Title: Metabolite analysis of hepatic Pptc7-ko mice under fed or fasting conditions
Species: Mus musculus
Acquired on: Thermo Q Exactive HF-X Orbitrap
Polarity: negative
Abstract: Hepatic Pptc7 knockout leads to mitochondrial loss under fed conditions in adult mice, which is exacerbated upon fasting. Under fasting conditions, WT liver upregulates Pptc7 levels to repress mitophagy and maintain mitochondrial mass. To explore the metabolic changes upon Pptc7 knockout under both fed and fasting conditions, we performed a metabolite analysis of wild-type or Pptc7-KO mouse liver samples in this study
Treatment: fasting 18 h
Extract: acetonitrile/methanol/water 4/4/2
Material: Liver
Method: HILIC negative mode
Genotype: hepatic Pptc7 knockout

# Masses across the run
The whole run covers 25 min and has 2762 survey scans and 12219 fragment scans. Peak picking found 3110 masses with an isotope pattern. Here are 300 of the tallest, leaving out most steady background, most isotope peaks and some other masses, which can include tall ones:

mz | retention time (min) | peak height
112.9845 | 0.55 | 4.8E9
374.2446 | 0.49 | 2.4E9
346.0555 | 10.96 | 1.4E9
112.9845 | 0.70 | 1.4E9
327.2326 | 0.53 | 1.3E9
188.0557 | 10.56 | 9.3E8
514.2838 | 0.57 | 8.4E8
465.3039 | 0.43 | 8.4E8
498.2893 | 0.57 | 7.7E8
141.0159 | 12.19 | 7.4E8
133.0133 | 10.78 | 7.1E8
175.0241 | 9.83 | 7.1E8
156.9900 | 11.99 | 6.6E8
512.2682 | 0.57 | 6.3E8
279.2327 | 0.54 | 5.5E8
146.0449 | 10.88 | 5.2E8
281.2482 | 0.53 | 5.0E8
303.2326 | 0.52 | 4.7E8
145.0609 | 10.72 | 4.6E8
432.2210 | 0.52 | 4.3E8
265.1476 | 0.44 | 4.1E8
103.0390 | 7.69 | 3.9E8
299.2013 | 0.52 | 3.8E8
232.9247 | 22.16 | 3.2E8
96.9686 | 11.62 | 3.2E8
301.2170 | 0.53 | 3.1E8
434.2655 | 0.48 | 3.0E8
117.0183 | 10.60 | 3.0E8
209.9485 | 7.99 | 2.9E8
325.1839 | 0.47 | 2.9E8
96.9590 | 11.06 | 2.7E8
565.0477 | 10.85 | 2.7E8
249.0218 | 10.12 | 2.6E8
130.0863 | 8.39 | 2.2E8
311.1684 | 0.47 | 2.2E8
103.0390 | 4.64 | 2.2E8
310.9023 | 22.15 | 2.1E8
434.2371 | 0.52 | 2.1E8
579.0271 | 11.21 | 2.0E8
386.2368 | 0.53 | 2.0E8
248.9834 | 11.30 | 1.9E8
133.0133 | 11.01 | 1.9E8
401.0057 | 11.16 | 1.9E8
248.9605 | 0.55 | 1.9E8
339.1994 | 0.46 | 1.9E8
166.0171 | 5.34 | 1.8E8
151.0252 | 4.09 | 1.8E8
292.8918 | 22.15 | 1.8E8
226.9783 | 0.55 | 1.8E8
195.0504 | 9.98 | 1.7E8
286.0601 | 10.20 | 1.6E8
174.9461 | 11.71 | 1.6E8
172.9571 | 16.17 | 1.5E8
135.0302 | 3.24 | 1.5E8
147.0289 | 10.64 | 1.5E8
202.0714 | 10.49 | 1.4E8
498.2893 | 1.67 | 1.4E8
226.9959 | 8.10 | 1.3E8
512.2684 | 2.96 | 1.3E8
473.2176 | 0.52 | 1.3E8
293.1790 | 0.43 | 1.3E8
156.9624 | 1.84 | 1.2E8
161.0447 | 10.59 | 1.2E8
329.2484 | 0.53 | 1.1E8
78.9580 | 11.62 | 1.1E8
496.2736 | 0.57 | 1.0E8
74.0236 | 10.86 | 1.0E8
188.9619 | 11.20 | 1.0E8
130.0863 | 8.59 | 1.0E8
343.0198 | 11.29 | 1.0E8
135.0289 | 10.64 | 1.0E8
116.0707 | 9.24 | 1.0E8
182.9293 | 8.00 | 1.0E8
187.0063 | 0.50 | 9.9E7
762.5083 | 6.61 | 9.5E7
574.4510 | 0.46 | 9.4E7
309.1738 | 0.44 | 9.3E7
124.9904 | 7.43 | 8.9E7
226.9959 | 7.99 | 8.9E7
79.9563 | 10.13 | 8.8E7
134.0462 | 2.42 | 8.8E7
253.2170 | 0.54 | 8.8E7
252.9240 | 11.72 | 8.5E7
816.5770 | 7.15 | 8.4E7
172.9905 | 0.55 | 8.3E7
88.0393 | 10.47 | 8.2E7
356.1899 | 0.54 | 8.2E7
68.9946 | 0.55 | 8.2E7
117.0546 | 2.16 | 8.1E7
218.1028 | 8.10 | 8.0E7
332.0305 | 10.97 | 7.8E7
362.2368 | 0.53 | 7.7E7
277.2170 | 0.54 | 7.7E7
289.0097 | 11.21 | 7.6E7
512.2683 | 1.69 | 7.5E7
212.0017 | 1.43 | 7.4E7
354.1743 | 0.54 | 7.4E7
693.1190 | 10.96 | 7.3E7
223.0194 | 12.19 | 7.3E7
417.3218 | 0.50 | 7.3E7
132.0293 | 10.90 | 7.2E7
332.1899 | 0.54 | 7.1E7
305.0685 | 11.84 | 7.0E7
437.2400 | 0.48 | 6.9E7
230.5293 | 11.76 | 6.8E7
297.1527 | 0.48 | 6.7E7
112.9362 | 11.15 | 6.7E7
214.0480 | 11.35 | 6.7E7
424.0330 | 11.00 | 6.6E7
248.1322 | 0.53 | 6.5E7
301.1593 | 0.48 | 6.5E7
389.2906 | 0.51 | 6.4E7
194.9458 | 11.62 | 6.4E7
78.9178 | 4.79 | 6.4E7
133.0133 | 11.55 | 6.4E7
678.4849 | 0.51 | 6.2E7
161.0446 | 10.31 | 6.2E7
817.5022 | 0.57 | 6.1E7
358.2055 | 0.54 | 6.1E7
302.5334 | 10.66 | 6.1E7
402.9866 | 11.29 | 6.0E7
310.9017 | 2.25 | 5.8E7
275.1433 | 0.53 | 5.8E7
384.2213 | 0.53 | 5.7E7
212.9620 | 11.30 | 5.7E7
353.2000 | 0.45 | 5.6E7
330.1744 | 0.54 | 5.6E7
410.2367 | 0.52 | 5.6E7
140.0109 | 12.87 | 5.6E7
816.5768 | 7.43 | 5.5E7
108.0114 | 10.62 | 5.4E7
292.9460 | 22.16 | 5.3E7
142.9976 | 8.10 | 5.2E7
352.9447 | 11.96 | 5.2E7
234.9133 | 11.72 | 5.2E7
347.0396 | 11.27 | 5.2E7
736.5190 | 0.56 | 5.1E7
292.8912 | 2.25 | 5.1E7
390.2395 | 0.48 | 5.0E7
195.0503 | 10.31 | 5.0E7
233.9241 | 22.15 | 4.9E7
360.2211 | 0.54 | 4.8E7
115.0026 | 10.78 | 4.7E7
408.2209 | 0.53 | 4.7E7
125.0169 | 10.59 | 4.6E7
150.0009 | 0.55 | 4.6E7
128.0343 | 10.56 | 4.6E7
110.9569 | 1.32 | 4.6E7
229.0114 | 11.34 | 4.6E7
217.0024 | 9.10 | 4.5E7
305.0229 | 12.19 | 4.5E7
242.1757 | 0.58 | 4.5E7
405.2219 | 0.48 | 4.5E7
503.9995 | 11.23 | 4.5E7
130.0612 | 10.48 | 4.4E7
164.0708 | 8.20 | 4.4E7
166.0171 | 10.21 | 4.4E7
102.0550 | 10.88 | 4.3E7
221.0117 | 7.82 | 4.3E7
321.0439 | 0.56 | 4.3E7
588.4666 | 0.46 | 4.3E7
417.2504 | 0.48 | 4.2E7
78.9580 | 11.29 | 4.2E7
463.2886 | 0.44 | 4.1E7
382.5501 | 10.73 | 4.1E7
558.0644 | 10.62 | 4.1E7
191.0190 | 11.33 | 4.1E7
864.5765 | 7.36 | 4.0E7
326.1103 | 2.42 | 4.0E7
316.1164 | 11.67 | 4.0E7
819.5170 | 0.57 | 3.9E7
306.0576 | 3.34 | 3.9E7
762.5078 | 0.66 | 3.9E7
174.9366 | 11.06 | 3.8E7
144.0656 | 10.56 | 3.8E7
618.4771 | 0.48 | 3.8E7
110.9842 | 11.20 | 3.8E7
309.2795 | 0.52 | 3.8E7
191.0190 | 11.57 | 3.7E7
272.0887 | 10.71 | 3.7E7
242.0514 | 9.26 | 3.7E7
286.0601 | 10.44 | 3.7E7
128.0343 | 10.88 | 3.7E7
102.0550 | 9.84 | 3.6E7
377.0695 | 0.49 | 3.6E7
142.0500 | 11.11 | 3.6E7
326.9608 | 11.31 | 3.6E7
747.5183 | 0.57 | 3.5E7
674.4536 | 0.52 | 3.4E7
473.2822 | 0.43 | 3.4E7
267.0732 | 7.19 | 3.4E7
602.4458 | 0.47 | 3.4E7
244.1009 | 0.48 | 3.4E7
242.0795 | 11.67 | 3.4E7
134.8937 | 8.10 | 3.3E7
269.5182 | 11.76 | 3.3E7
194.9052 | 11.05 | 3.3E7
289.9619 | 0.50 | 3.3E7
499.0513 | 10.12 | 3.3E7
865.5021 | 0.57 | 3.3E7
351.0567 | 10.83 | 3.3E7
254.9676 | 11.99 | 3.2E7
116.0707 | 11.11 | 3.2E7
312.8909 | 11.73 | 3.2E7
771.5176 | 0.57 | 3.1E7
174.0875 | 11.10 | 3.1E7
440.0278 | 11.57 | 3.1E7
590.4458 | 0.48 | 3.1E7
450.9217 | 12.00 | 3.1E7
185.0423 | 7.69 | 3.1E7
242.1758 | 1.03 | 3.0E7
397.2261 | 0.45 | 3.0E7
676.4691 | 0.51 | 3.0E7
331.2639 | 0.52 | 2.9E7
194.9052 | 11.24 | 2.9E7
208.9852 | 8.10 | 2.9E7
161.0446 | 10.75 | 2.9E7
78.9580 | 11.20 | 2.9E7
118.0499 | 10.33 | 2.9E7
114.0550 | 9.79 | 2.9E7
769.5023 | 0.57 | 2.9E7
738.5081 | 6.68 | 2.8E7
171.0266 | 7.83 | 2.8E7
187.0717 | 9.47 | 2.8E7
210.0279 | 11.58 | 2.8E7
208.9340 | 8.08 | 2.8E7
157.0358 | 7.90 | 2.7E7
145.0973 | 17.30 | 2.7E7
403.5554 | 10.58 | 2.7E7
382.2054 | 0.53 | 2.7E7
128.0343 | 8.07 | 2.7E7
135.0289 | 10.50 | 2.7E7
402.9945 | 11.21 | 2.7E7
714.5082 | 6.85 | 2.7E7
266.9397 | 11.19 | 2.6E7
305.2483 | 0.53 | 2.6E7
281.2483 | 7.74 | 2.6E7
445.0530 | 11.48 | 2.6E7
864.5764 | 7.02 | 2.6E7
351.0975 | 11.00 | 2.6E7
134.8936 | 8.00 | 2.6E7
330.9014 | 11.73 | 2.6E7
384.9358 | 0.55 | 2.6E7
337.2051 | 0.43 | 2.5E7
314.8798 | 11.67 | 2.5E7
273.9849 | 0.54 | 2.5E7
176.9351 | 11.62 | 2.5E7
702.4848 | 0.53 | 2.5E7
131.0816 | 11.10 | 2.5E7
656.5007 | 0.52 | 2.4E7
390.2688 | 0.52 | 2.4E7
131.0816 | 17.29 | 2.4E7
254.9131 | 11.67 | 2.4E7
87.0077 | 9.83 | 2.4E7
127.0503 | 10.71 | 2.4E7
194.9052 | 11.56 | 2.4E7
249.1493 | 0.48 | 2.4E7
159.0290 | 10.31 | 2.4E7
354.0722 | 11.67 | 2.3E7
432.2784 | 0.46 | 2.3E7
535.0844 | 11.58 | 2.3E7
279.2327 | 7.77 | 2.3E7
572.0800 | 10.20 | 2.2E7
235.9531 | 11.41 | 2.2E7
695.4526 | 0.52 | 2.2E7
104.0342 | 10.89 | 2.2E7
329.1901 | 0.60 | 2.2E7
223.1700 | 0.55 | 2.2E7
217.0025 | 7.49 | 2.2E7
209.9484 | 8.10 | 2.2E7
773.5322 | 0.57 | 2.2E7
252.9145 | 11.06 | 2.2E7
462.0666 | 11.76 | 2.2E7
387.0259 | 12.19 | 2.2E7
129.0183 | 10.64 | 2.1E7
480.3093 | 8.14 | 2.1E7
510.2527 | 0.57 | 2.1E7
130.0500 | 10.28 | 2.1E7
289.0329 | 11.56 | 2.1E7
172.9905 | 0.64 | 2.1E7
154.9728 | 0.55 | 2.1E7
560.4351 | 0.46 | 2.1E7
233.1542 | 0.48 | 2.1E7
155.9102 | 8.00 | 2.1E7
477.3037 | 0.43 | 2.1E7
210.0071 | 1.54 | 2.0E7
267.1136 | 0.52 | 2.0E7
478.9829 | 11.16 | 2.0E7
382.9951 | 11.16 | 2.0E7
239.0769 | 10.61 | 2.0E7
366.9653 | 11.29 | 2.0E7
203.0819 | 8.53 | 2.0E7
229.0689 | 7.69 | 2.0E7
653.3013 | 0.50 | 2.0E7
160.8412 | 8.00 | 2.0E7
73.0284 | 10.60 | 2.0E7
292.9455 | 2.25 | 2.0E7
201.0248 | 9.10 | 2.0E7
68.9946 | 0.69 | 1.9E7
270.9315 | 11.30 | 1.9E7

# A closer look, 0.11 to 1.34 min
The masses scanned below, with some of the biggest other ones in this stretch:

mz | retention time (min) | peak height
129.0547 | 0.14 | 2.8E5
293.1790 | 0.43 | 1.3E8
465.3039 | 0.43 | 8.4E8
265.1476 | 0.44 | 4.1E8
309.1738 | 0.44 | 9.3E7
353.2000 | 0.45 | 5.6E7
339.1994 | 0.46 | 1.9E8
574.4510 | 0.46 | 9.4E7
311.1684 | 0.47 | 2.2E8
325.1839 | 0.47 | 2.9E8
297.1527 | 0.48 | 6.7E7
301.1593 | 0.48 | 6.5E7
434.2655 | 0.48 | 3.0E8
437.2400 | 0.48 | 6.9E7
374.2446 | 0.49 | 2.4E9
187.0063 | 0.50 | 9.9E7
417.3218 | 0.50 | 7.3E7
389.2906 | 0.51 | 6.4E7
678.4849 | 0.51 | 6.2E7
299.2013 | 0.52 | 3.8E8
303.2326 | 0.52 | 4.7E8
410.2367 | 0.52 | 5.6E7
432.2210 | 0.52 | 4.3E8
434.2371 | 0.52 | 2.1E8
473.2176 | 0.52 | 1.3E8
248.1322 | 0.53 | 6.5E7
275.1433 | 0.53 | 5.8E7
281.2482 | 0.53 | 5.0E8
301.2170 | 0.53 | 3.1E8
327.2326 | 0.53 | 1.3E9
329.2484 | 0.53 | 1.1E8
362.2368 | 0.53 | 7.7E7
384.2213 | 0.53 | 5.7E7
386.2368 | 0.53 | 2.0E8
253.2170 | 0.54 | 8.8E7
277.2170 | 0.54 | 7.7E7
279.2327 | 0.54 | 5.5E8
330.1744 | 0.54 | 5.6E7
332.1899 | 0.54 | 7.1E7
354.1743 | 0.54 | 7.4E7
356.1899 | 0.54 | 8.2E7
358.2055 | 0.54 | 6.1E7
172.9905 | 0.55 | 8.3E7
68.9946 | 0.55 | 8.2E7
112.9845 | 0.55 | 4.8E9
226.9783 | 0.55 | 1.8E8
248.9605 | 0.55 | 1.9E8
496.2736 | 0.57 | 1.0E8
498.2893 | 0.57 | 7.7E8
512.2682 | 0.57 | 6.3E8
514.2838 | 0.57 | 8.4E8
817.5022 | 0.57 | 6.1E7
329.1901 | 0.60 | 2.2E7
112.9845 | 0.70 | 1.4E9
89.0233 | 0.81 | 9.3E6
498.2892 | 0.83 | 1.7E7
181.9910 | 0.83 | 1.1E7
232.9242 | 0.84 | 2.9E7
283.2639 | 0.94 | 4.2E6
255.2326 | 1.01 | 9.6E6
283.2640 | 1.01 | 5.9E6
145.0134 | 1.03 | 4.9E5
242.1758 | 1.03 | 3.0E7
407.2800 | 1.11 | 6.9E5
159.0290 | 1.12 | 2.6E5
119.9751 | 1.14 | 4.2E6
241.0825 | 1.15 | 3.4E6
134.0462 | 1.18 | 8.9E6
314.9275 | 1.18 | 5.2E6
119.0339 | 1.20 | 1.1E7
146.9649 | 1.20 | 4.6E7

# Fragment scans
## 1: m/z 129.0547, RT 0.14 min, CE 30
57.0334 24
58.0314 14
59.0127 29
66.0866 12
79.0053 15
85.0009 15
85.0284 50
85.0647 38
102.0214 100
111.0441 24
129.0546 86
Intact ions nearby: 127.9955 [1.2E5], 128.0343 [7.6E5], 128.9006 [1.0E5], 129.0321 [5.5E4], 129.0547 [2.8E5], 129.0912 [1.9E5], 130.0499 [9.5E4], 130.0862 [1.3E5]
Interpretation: Losses from the precursor: CO2 to 85.0647. The spectrum may be mixed.

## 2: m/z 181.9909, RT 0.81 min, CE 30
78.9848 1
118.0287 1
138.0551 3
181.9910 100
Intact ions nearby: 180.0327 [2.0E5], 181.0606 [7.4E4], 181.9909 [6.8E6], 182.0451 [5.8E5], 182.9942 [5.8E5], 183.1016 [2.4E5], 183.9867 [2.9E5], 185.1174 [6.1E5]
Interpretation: Best ion formula, uncertain: C7H4NO3S-.

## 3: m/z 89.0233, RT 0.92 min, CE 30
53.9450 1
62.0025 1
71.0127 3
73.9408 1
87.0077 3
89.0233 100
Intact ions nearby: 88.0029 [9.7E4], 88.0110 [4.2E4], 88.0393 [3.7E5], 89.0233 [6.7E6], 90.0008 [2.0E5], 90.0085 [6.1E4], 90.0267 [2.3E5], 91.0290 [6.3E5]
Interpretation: Losses from the precursor: H2O to 71.0127.

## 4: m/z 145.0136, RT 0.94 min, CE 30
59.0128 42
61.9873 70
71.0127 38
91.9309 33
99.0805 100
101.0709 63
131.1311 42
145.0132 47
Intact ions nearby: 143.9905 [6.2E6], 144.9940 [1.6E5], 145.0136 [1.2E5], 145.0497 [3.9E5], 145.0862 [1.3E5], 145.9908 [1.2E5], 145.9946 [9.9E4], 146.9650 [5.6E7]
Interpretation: Best ion formula, uncertain: C5H5O5-. The spectrum may be mixed.

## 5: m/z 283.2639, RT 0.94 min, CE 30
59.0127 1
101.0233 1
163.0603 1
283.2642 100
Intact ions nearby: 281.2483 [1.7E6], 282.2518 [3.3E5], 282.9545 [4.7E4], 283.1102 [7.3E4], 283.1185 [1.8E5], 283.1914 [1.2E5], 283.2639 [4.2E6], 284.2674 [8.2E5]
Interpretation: Ion C18H35O2-, likely [M-H]- of C18H36O2; structure open.

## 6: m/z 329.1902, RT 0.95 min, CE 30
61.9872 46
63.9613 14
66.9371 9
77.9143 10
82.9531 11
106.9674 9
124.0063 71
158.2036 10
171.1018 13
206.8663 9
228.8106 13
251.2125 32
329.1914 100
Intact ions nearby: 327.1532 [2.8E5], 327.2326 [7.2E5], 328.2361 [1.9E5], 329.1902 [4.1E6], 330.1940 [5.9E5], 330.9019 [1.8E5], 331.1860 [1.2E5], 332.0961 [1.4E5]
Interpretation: Candidate ion formulas, none certain: C16H29N2O3S- 0.75. Assuming C16H29N2O3S-: assigned ions: 251.2125 C15H27N2O-, 171.1018 C9H15O3-, 124.0063 C2H6NO3S-.

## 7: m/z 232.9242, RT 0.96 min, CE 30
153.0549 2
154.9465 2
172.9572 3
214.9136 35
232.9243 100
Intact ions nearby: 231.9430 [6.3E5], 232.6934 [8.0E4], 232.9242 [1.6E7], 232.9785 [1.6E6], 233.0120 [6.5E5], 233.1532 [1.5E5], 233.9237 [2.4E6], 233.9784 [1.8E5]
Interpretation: Reads as inorganic or metal-containing ion. Estimated probability 0.80.

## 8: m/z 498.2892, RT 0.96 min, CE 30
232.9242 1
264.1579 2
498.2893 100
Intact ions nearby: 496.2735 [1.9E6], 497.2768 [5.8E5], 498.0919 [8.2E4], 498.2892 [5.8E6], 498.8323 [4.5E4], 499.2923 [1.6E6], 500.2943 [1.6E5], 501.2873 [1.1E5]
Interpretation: [M-H]- of C26H45NO6S; a weak lead is Taurochenodeoxycholic acid, CC(CCC(=O)NCCS(=O)(=O)O)C1CCC2C3C(O)CC4CC(O)CCC4(C)C3CCC12C or something close to it. Estimated probability 0.57.
Peak assignments:
- 264.1579 = C15H22NO3-
- 498.2893 = C26H44NO6S- precursor

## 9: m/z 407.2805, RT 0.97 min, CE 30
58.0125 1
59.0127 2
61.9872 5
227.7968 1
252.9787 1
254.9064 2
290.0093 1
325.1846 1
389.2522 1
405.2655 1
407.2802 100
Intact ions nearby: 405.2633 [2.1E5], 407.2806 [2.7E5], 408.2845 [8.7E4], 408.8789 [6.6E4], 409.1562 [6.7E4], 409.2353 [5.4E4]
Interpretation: Best ion formula, uncertain: C24H39O5-.

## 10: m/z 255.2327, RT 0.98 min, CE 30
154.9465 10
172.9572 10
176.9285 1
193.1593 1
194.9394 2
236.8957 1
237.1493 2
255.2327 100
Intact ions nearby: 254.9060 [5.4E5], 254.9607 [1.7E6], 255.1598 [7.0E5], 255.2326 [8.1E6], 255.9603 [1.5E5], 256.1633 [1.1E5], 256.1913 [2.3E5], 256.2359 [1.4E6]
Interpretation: Ion C16H31O2-, likely [M-H]- of C16H32O2; structure open.

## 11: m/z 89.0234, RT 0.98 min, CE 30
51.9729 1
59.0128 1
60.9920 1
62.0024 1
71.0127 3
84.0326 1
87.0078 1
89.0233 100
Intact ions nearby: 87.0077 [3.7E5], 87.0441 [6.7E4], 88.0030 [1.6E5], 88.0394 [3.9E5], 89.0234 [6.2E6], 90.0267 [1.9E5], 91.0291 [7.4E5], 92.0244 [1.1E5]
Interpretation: Losses from the precursor: H2O to 71.0127, C2H4 to 60.9920, CH2O to 59.0128.

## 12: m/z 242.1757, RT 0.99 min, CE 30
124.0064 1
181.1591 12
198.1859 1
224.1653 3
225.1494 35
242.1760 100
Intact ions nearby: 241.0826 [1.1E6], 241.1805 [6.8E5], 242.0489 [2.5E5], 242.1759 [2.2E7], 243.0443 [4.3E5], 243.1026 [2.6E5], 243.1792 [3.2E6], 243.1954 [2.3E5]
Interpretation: Best ion formula, uncertain: C13H24NO3-. The call may need more than this one scan.

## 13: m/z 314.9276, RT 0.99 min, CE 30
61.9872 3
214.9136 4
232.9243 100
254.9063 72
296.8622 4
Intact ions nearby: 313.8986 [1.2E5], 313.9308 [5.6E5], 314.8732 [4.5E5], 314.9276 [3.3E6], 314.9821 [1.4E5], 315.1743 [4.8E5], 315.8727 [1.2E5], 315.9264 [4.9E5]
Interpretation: Reads as inorganic or metal-containing ion. Estimated probability 0.80.

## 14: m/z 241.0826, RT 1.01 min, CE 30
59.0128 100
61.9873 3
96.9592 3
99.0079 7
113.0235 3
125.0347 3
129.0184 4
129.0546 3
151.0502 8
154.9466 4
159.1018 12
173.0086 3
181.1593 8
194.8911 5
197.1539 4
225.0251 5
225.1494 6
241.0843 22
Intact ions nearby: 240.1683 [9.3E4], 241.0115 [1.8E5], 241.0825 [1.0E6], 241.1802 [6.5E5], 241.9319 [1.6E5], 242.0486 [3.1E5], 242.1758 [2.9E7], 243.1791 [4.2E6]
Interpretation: [M-H]- of C10H14N2O5; best candidate, uncertain: Thymidine, Cc1cn(C2CC(O)C(CO)O2)c(=O)[nH]c1=O. Estimated probability 0.61. Class: Pyrimidine nucleosides.
Peak assignments:
- 59.0128 = C2H3O2- (loss of C8H10N2O3)
- 99.0079 = C4H3O3- (loss of C6H10N2O2)
- 151.0502 = C7H7N2O2- (loss of C3H6O3)
- 241.0843 = C10H13N2O5- precursor
Candidates for C10H14N2O5 [M-H]-, with the chance of each:
- 61% Thymidine, Cc1cn(C2CC(O)C(CO)O2)c(=O)[nH]c1=O
- 3% COc1ccn(C2CC(O)C(CO)O2)c(=O)n1
- 36% none of these

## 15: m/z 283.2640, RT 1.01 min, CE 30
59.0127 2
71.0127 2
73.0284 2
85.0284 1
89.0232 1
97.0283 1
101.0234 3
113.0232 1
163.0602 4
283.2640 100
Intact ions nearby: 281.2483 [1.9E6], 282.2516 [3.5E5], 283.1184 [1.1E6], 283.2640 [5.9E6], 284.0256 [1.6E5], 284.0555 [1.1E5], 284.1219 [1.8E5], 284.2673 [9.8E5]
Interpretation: Ion C18H35O2-, likely [M-H]- of C18H36O2; structure open.

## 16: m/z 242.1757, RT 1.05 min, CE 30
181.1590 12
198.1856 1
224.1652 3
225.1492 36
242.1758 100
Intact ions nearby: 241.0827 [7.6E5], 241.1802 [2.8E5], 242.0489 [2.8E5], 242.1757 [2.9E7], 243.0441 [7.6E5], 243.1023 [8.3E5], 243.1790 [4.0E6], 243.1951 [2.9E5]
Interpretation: Ion C13H24NO3-, likely [M-H]- of C13H25NO3; structure open. Estimated probability 1.00. Class: Fatty Acyls.
Peak assignments:
- 181.1590 = C12H21O- (loss of CH3NO2)
- 224.1652 = C13H22NO2- (loss of H2O)
- 225.1492 = C13H21O3- (loss of NH3)
- 242.1758 = C13H24NO3- precursor
Candidates for C13H25NO3 [M-H]-, with the chance of each:
- 17% 13-amino-13-oxotridecanoic acid, NC(=O)CCCCCCCCCCCC(=O)O (in silico)
- 83% none of these

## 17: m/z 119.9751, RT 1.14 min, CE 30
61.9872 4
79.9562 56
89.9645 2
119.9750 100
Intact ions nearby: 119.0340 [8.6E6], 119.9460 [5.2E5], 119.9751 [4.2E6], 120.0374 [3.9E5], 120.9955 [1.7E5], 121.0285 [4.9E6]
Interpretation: Ion C2H2NO3S-, likely [M-H]- of C2H3NO3S; structure open. Estimated probability 0.84.
Candidates for C2H3NO3S [M-H]-, with the chance of each:
- 11% cyanomethanesulfonic acid, N#CCS(=O)(=O)O
- 4% oxirene-2-sulfonamide, NS(=O)(=O)C1=CO1
- 85% none of these

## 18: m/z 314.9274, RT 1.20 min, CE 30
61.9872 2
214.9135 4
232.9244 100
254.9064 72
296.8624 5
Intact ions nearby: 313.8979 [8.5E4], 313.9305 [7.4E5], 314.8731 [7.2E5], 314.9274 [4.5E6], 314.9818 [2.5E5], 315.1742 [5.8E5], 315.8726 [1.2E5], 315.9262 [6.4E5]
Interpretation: Reads as inorganic or metal-containing ion. Estimated probability 0.80.

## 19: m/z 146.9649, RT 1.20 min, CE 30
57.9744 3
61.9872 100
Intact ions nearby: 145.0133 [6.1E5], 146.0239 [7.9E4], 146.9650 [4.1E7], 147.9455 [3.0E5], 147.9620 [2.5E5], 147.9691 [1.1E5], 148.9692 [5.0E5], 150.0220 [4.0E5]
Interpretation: Reads as inorganic or metal-containing ion. Estimated probability 0.65.

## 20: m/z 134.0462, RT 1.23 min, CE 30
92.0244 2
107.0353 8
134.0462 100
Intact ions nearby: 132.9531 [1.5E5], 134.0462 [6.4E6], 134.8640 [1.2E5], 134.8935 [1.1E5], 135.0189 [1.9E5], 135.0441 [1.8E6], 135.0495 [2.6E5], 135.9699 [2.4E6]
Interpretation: Reads as inorganic or metal-containing ion. This scan alone may not settle the call. Estimated probability 0.78.

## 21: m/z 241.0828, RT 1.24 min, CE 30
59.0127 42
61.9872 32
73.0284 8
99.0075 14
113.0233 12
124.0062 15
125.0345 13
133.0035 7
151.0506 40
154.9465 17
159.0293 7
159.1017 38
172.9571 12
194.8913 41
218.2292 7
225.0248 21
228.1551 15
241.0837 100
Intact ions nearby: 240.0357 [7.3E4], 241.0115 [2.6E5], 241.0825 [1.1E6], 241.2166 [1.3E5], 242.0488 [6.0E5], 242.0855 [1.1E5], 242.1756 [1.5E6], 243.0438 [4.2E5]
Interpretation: The ion is C10H13N2O5-.

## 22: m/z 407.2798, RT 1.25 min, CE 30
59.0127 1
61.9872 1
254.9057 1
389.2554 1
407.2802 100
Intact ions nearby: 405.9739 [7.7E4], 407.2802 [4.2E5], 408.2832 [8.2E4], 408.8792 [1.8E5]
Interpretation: Best ion formula, uncertain: C24H39O5-. This scan alone may not settle the call.

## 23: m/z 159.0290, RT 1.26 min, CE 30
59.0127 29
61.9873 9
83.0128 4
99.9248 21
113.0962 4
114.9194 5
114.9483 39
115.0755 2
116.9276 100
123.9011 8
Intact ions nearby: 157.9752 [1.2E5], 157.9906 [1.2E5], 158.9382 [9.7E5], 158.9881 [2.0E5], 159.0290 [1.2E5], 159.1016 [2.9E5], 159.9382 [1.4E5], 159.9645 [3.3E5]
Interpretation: Comes out with scan 21, which has this ion among its fragments, so it may be a piece broken off in the ion source. From this scan alone: The ion is C6H7O5-. Much of the strong signal is not assigned to this ion. The spectrum may be mixed.

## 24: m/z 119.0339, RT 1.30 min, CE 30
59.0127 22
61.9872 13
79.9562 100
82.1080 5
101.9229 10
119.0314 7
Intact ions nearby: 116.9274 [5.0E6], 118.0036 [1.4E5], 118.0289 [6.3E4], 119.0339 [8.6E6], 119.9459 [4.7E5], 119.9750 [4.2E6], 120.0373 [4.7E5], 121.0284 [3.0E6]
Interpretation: Losses from the precursor: C2H4O2 to 59.0127.

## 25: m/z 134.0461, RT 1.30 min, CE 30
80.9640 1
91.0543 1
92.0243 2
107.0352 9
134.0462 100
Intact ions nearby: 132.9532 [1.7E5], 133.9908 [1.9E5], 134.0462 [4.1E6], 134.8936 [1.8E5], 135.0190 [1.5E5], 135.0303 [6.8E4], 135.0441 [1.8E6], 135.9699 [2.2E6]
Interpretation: Reads as inorganic or metal-containing ion. This scan alone may not settle the call. Estimated probability 0.78.

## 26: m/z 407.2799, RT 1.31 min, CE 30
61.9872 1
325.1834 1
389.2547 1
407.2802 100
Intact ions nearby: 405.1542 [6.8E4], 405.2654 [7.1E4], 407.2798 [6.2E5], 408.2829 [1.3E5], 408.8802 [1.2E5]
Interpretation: Best ion formula, uncertain: C24H39O5-. This scan alone may not settle the call.

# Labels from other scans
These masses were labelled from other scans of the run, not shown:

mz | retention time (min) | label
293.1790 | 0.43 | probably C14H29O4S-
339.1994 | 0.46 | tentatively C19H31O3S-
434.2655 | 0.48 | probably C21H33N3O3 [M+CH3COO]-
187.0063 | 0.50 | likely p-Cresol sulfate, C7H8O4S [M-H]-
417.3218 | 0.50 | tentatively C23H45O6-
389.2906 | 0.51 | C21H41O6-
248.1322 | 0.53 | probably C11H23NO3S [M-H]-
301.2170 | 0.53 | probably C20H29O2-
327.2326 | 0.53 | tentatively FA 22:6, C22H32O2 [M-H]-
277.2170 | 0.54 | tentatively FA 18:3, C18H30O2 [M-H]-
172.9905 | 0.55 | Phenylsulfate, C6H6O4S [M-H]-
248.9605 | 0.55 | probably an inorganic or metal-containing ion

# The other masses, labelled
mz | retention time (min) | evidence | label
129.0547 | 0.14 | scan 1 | not assigned
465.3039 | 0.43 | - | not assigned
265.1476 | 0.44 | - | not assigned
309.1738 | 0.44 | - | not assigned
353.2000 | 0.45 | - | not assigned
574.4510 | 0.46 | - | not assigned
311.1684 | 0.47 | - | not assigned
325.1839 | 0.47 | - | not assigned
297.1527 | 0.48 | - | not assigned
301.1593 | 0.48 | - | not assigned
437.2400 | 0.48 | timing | probably [M+NO3]- of the molecule that gives 434.2655 (C21H33N3O3)
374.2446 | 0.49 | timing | probably [M-H]- of the molecule that gives 434.2655 (C21H33N3O3)
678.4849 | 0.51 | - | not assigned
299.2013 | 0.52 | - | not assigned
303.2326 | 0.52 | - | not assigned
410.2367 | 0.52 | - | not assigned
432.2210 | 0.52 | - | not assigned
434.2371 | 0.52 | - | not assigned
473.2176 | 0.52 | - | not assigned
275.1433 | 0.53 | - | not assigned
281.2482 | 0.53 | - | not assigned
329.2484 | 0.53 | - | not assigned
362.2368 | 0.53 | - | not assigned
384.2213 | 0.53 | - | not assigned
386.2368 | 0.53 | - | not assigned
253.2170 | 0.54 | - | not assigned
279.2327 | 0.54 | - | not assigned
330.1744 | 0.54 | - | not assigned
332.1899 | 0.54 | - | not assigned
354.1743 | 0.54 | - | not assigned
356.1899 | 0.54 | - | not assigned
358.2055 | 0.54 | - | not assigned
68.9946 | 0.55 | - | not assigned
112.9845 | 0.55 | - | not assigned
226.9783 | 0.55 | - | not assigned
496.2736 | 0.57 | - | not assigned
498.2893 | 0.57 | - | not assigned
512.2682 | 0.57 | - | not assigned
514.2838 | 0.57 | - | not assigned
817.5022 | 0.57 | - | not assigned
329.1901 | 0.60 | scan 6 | not assigned
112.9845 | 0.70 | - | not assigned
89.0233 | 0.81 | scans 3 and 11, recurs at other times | not assigned (perhaps background, or a peak's tail)
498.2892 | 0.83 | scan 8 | tentatively Taurochenodeoxycholic acid or an isomer, C26H45NO6S [M-H]-
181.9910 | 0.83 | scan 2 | tentatively C7H4NO3S-
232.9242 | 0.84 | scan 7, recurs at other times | probably an inorganic or metal-containing ion (perhaps background, or a peak's tail)
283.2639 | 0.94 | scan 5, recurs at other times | probably C18H36O2 [M-H]- (perhaps background, or a peak's tail)
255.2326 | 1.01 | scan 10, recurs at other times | probably C16H32O2 [M-H]- (perhaps background, or a peak's tail)
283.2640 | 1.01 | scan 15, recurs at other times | probably C18H36O2 [M-H]- (perhaps background, or a peak's tail)
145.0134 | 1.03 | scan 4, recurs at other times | tentatively C5H5O5- (the spectrum may be mixed) (perhaps background, or a peak's tail)
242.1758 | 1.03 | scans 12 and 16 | probably C13H25NO3 [M-H]-
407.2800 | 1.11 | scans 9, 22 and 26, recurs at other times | tentatively C24H39O5- (perhaps background, or a peak's tail)
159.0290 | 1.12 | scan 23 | probably C6H7O5- (the spectrum may be mixed)
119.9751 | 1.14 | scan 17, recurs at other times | probably C2H3NO3S [M-H]- (perhaps background, or a peak's tail)
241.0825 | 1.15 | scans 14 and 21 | tentatively Thymidine, C10H14N2O5 [M-H]-
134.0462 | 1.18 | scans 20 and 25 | probably an inorganic or metal-containing ion
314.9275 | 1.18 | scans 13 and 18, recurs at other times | probably an inorganic or metal-containing ion (perhaps background, or a peak's tail)
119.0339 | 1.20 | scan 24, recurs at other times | not assigned (perhaps background, or a peak's tail)
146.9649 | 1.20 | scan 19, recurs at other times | probably an inorganic or metal-containing ion (perhaps background, or a peak's tail)

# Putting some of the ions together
- At 0.48 min, 3 masses probably come from one molecule, C21H33N3O3: 434.2655 [M+CH3COO]-, 374.2446 [M-H]- and 437.2400 [M+NO3]-.